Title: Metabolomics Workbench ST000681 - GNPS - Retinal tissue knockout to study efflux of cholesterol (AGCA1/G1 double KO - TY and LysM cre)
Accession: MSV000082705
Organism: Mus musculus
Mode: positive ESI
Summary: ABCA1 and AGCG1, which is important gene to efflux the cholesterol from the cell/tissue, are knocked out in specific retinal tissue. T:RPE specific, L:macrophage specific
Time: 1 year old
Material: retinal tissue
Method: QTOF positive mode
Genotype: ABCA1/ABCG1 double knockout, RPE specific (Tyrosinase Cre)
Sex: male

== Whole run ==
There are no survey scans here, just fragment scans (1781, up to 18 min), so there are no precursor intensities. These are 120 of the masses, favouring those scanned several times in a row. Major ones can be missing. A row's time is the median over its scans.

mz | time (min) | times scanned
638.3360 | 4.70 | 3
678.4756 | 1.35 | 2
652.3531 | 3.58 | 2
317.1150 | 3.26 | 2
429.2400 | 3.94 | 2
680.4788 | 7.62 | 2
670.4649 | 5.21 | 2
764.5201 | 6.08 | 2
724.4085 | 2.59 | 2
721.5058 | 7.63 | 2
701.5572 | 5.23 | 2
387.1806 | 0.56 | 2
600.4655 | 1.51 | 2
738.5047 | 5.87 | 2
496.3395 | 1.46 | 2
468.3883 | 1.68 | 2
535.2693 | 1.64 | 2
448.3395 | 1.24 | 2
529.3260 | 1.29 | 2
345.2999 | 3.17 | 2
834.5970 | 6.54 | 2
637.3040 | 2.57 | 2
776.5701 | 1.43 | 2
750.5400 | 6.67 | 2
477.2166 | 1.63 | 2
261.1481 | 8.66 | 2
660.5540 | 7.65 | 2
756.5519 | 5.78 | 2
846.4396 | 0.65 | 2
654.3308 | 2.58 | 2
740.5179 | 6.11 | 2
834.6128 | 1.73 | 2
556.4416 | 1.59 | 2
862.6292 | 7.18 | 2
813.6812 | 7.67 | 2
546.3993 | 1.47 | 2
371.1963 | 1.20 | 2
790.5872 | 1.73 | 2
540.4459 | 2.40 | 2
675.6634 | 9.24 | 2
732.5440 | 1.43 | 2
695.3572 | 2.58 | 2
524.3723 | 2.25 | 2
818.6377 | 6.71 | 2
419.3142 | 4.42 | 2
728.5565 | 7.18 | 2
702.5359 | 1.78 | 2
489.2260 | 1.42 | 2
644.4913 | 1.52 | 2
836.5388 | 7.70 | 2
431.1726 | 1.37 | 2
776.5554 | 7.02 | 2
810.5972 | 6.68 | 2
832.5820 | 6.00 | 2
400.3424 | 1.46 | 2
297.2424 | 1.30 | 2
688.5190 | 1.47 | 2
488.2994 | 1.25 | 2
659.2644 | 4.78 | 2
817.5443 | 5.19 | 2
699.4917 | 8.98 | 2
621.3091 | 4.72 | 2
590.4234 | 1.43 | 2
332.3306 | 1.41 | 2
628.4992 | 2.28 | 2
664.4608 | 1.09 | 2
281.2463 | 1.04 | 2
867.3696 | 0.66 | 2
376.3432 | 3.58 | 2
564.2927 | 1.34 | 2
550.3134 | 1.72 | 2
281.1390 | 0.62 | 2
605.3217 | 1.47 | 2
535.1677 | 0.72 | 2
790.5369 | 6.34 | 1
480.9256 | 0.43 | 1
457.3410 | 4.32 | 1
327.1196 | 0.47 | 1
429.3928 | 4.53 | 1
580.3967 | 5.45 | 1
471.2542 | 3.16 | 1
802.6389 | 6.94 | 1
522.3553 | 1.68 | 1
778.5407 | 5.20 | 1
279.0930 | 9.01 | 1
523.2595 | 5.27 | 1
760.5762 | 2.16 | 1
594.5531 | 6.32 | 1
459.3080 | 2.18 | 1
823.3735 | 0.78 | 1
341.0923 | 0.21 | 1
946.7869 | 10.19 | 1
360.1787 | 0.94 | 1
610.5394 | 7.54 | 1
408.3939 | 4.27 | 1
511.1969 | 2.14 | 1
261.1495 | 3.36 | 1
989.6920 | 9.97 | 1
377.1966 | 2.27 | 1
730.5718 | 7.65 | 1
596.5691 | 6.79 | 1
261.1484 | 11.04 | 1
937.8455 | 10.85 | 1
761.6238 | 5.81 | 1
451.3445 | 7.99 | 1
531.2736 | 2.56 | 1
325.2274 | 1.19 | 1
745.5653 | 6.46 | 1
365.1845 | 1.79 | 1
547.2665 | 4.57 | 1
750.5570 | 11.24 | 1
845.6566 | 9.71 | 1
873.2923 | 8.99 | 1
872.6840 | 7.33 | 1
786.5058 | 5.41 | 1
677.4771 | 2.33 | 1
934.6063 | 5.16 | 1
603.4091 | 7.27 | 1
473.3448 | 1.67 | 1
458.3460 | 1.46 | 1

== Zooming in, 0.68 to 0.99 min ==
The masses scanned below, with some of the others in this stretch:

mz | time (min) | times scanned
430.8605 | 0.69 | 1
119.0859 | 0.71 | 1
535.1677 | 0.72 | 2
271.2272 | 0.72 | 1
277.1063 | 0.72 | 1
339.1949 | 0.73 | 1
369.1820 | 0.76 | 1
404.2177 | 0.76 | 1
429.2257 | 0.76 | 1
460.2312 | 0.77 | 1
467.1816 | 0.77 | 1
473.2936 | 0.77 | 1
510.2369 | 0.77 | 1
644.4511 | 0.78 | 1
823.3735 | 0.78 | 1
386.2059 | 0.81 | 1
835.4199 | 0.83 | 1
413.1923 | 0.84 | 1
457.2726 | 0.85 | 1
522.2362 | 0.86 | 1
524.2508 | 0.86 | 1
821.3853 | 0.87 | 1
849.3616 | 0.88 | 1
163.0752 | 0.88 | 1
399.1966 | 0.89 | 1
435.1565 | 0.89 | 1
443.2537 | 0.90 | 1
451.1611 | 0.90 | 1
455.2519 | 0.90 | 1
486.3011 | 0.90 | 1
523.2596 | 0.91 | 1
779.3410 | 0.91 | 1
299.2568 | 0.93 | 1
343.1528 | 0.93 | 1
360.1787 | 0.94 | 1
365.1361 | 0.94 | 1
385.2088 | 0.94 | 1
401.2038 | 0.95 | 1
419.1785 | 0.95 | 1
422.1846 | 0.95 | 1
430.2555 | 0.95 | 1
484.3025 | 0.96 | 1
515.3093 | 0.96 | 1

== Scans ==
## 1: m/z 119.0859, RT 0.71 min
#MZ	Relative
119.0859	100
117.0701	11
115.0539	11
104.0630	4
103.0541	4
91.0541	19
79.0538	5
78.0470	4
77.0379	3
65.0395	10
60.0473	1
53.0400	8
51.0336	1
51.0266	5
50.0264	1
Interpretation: Composition C9H11+; not identified further. Likely class: Benzene and substituted derivatives.

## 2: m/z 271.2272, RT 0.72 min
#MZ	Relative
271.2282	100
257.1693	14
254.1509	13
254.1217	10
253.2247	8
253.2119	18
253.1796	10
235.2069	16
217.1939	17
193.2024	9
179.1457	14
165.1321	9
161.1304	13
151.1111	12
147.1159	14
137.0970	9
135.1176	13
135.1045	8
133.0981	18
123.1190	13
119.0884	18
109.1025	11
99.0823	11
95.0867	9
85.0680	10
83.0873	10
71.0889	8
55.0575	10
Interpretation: Neutral losses: 2 H2O to 235.2069. Best ion formula, uncertain: C16H31O3+. This scan alone may not settle the call.

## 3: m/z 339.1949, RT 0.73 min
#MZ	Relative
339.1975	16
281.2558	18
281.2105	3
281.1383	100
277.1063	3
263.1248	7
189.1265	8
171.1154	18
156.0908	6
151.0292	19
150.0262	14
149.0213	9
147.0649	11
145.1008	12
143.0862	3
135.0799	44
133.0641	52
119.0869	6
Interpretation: Best ion formula, uncertain: C22H27O3+. Much of the strong signal is not assigned to this ion.

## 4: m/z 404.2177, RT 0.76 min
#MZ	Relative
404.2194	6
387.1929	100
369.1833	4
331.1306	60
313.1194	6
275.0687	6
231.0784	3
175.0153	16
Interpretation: Reads as metal adduct ion.

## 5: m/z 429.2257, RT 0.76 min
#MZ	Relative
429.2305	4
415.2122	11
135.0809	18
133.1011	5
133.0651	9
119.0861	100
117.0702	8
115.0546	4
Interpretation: Best ion formula, uncertain: C25H33O6+.
Candidates for C25H32O6 [M+H]+, with the chance of each: Cc1ccc(C2OC3COC(c4ccc(C(C)C)cc4)OC3C(C(O)CO)O2)cc1C (0.09) | Cc1ccc(C2OCC3OC(c4ccc(C(C)C)cc4)OC(C(O)CO)C3O2)cc1C (0.05) | none of these (0.86)

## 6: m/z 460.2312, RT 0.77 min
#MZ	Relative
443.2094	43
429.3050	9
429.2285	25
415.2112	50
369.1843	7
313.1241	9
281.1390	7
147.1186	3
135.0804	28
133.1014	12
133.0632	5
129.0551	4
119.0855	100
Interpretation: C25H34NO7+; most likely C25H30O7 as [M+NH4]+. No structure assigned.

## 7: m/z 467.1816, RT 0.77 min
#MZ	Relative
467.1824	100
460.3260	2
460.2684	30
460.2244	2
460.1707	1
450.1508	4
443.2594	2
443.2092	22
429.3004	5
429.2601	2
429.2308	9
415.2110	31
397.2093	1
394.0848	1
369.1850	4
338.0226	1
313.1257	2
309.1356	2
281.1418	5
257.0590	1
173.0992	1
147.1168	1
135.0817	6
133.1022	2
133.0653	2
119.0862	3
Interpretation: Best ion formula, uncertain: C25H32KO6+. This ion alone may not settle the call.

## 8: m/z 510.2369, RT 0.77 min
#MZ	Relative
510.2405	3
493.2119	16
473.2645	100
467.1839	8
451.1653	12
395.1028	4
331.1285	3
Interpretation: Neutral losses: NH3 to 493.2119, C3H9N to 451.1653.

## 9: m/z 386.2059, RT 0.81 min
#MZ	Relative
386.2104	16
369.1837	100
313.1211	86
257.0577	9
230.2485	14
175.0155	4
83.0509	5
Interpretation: Best ion formula, uncertain: C19H33NO5P+.

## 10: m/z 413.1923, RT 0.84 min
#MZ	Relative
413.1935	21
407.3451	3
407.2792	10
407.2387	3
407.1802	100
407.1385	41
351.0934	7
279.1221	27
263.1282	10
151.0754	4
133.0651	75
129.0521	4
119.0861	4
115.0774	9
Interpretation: Best ion formula, uncertain: C22H30NaO6+. Much of the strong signal is not assigned to this ion.

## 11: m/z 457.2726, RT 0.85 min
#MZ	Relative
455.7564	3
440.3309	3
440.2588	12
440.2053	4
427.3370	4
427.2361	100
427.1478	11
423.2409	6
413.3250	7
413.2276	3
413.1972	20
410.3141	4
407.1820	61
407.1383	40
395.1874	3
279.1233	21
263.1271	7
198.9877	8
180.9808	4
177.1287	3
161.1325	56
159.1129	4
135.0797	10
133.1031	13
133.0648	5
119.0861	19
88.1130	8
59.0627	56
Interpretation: By mass alone: 161.1325 C12H17+, 119.0861 C9H11+, 88.1130 C5H14N+.

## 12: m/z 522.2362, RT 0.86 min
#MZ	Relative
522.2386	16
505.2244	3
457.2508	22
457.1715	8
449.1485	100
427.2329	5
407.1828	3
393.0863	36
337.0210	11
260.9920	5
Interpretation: Formula candidates: C23H40NO10S+, score 0.24.

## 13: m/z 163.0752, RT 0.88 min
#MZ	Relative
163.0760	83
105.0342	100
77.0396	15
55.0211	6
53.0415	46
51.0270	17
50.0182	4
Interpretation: Best ion formula, uncertain: C10H11O2+. This scan alone may not settle the call.
Candidates for C10H10O2 [M+H]+, with the chance of each: Benzoylacetone, CC(=O)CC(=O)c1ccccc1 (0.13) | cyclopropyl benzoate, O=C(OC1CC1)c1ccccc1 (0.08) | 5-hex-2-ynylidenefuran-2-one, CCCC#CC=C1C=CC(=O)O1 (0.04) | Allyl benzoate, C=CCOC(=O)c1ccccc1 (0.03) | prop-1-en-2-yl benzoate, C=C(C)OC(=O)c1ccccc1 (0.03) | none of these (0.69)

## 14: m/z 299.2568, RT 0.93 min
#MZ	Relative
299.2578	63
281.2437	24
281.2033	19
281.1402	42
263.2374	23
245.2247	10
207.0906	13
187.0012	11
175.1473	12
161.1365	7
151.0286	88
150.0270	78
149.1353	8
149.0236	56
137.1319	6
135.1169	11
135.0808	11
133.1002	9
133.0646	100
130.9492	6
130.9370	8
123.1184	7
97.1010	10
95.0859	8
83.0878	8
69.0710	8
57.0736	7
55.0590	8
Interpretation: Neutral losses: 2 H2O to 263.2374. C18H35O3+; most likely C18H34O3 as [M+H]+. No structure assigned.

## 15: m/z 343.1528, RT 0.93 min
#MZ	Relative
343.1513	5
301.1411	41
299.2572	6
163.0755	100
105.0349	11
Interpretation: Tentatively Di(propylene glycol) dibenzoate, CC(COCC(C)OC(=O)c1ccccc1)OC(=O)c1ccccc1 (C20H22O5, [M+H]+). Likely class: Benzene and substituted derivatives.
Candidates for C20H22O5 [M+H]+, with the chance of each: Di(propylene glycol) dibenzoate, CC(COCC(C)OC(=O)c1ccccc1)OC(=O)c1ccccc1 (0.66) | 2-(2-benzoyloxypropoxy)propyl benzoate, CC(COC(=O)c1ccccc1)OCC(C)OC(=O)c1ccccc1 (0.09) | 3-(3-benzoyloxypropoxy)propyl benzoate, O=C(OCCCOCCCOC(=O)c1ccccc1)c1ccccc1 (0.08) | 2-(1-benzoyloxypropan-2-yloxy)propyl benzoate, CC(COC(=O)c1ccccc1)OC(C)COC(=O)c1ccccc1 (0.08) | none of these (0.09)

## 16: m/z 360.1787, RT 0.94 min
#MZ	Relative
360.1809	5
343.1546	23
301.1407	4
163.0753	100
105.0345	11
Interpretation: Comes out with scan 15, and the two masses fit one molecule, C20H22O5, as [M+H]+ there and [M+NH4]+ here. Neutral losses: NH3 to 343.1546. [M+NH4]+ of C20H22O5; a weak lead is Di(propylene glycol) dibenzoate, CC(COCC(C)OC(=O)c1ccccc1)OC(=O)c1ccccc1 or something close to it.
Candidates for C20H22O5 [M+NH4]+, with the chance of each: Di(propylene glycol) dibenzoate, CC(COCC(C)OC(=O)c1ccccc1)OC(=O)c1ccccc1 (0.40) | 3-(3-benzoyloxypropoxy)propyl benzoate, O=C(OCCCOCCCOC(=O)c1ccccc1)c1ccccc1 (0.08) | 2-(2-benzoyloxypropoxy)propyl benzoate, CC(COC(=O)c1ccccc1)OCC(C)OC(=O)c1ccccc1 (0.04) | 2-(1-benzoyloxypropan-2-yloxy)propyl benzoate, CC(COC(=O)c1ccccc1)OC(C)COC(=O)c1ccccc1 (0.03) | none of these (0.45)

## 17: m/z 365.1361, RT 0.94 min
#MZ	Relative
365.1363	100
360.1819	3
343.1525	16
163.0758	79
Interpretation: Comes out with scan 15, and together they fit one molecule, C20H22O5, as [M+H]+ there and [M+Na]+ here. Likely Di(propylene glycol) dibenzoate, CC(COCC(C)OC(=O)c1ccccc1)OC(=O)c1ccccc1 (C20H22O5, [M+Na]+). This ion alone may not settle the call.

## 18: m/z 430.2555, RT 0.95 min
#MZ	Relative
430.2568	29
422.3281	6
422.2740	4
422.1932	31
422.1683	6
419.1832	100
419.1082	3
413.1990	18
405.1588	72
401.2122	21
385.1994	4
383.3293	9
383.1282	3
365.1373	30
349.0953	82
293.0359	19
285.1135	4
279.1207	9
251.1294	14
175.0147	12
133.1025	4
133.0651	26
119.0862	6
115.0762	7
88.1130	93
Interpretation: By mass alone: 119.0862 C9H11+, 88.1130 C5H14N+.

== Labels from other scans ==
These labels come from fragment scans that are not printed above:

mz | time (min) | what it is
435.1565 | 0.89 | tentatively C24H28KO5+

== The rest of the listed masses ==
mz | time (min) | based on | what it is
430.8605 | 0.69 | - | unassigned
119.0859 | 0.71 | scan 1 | C9H11+
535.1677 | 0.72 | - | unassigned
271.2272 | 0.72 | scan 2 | tentatively C16H31O3+
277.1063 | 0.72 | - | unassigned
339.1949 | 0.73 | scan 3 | tentatively C22H27O3+ (the spectrum may be mixed)
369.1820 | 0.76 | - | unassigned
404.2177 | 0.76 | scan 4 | probably a metal adduct ion
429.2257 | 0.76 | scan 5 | tentatively C25H33O6+
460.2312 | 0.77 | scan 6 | probably C25H30O7 [M+NH4]+
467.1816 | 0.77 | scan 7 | tentatively C25H32KO6+
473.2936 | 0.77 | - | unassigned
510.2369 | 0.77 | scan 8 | unassigned
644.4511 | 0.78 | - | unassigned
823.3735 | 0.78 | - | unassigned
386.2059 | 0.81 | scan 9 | tentatively C19H33NO5P+
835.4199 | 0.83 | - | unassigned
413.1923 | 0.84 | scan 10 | tentatively C22H30NaO6+ (the spectrum may be mixed)
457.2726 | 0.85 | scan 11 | unassigned
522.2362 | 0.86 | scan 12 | unassigned
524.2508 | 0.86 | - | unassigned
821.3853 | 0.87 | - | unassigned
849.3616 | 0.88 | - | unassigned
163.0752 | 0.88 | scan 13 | tentatively C10H11O2+
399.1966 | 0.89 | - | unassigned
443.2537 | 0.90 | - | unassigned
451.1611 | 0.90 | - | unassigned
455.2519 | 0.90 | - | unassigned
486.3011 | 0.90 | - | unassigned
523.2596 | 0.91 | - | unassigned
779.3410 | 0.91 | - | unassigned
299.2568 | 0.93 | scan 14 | probably C18H34O3 [M+H]+
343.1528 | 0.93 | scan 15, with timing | probably [M+H]+ of the molecule that gives 365.1361 (likely Di(propylene glycol) dibenzoate), usually a lab contaminant
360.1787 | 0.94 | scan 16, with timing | probably [M+NH4]+ of the molecule that gives 365.1361 (likely Di(propylene glycol) dibenzoate), usually a lab contaminant
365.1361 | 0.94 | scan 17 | likely Di(propylene glycol) dibenzoate, C20H22O5 [M+Na]+, usually a lab contaminant
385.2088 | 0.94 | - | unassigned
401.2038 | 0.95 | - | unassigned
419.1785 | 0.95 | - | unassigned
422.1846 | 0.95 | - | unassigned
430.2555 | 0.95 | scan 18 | unassigned
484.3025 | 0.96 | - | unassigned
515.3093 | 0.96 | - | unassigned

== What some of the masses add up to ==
- At 0.94 min, 3 masses probably come from one molecule, likely Di(propylene glycol) dibenzoate (C20H22O5), usually a lab contaminant: 365.1361 [M+Na]+, 343.1528 [M+H]+ and 360.1787 [M+NH4]+.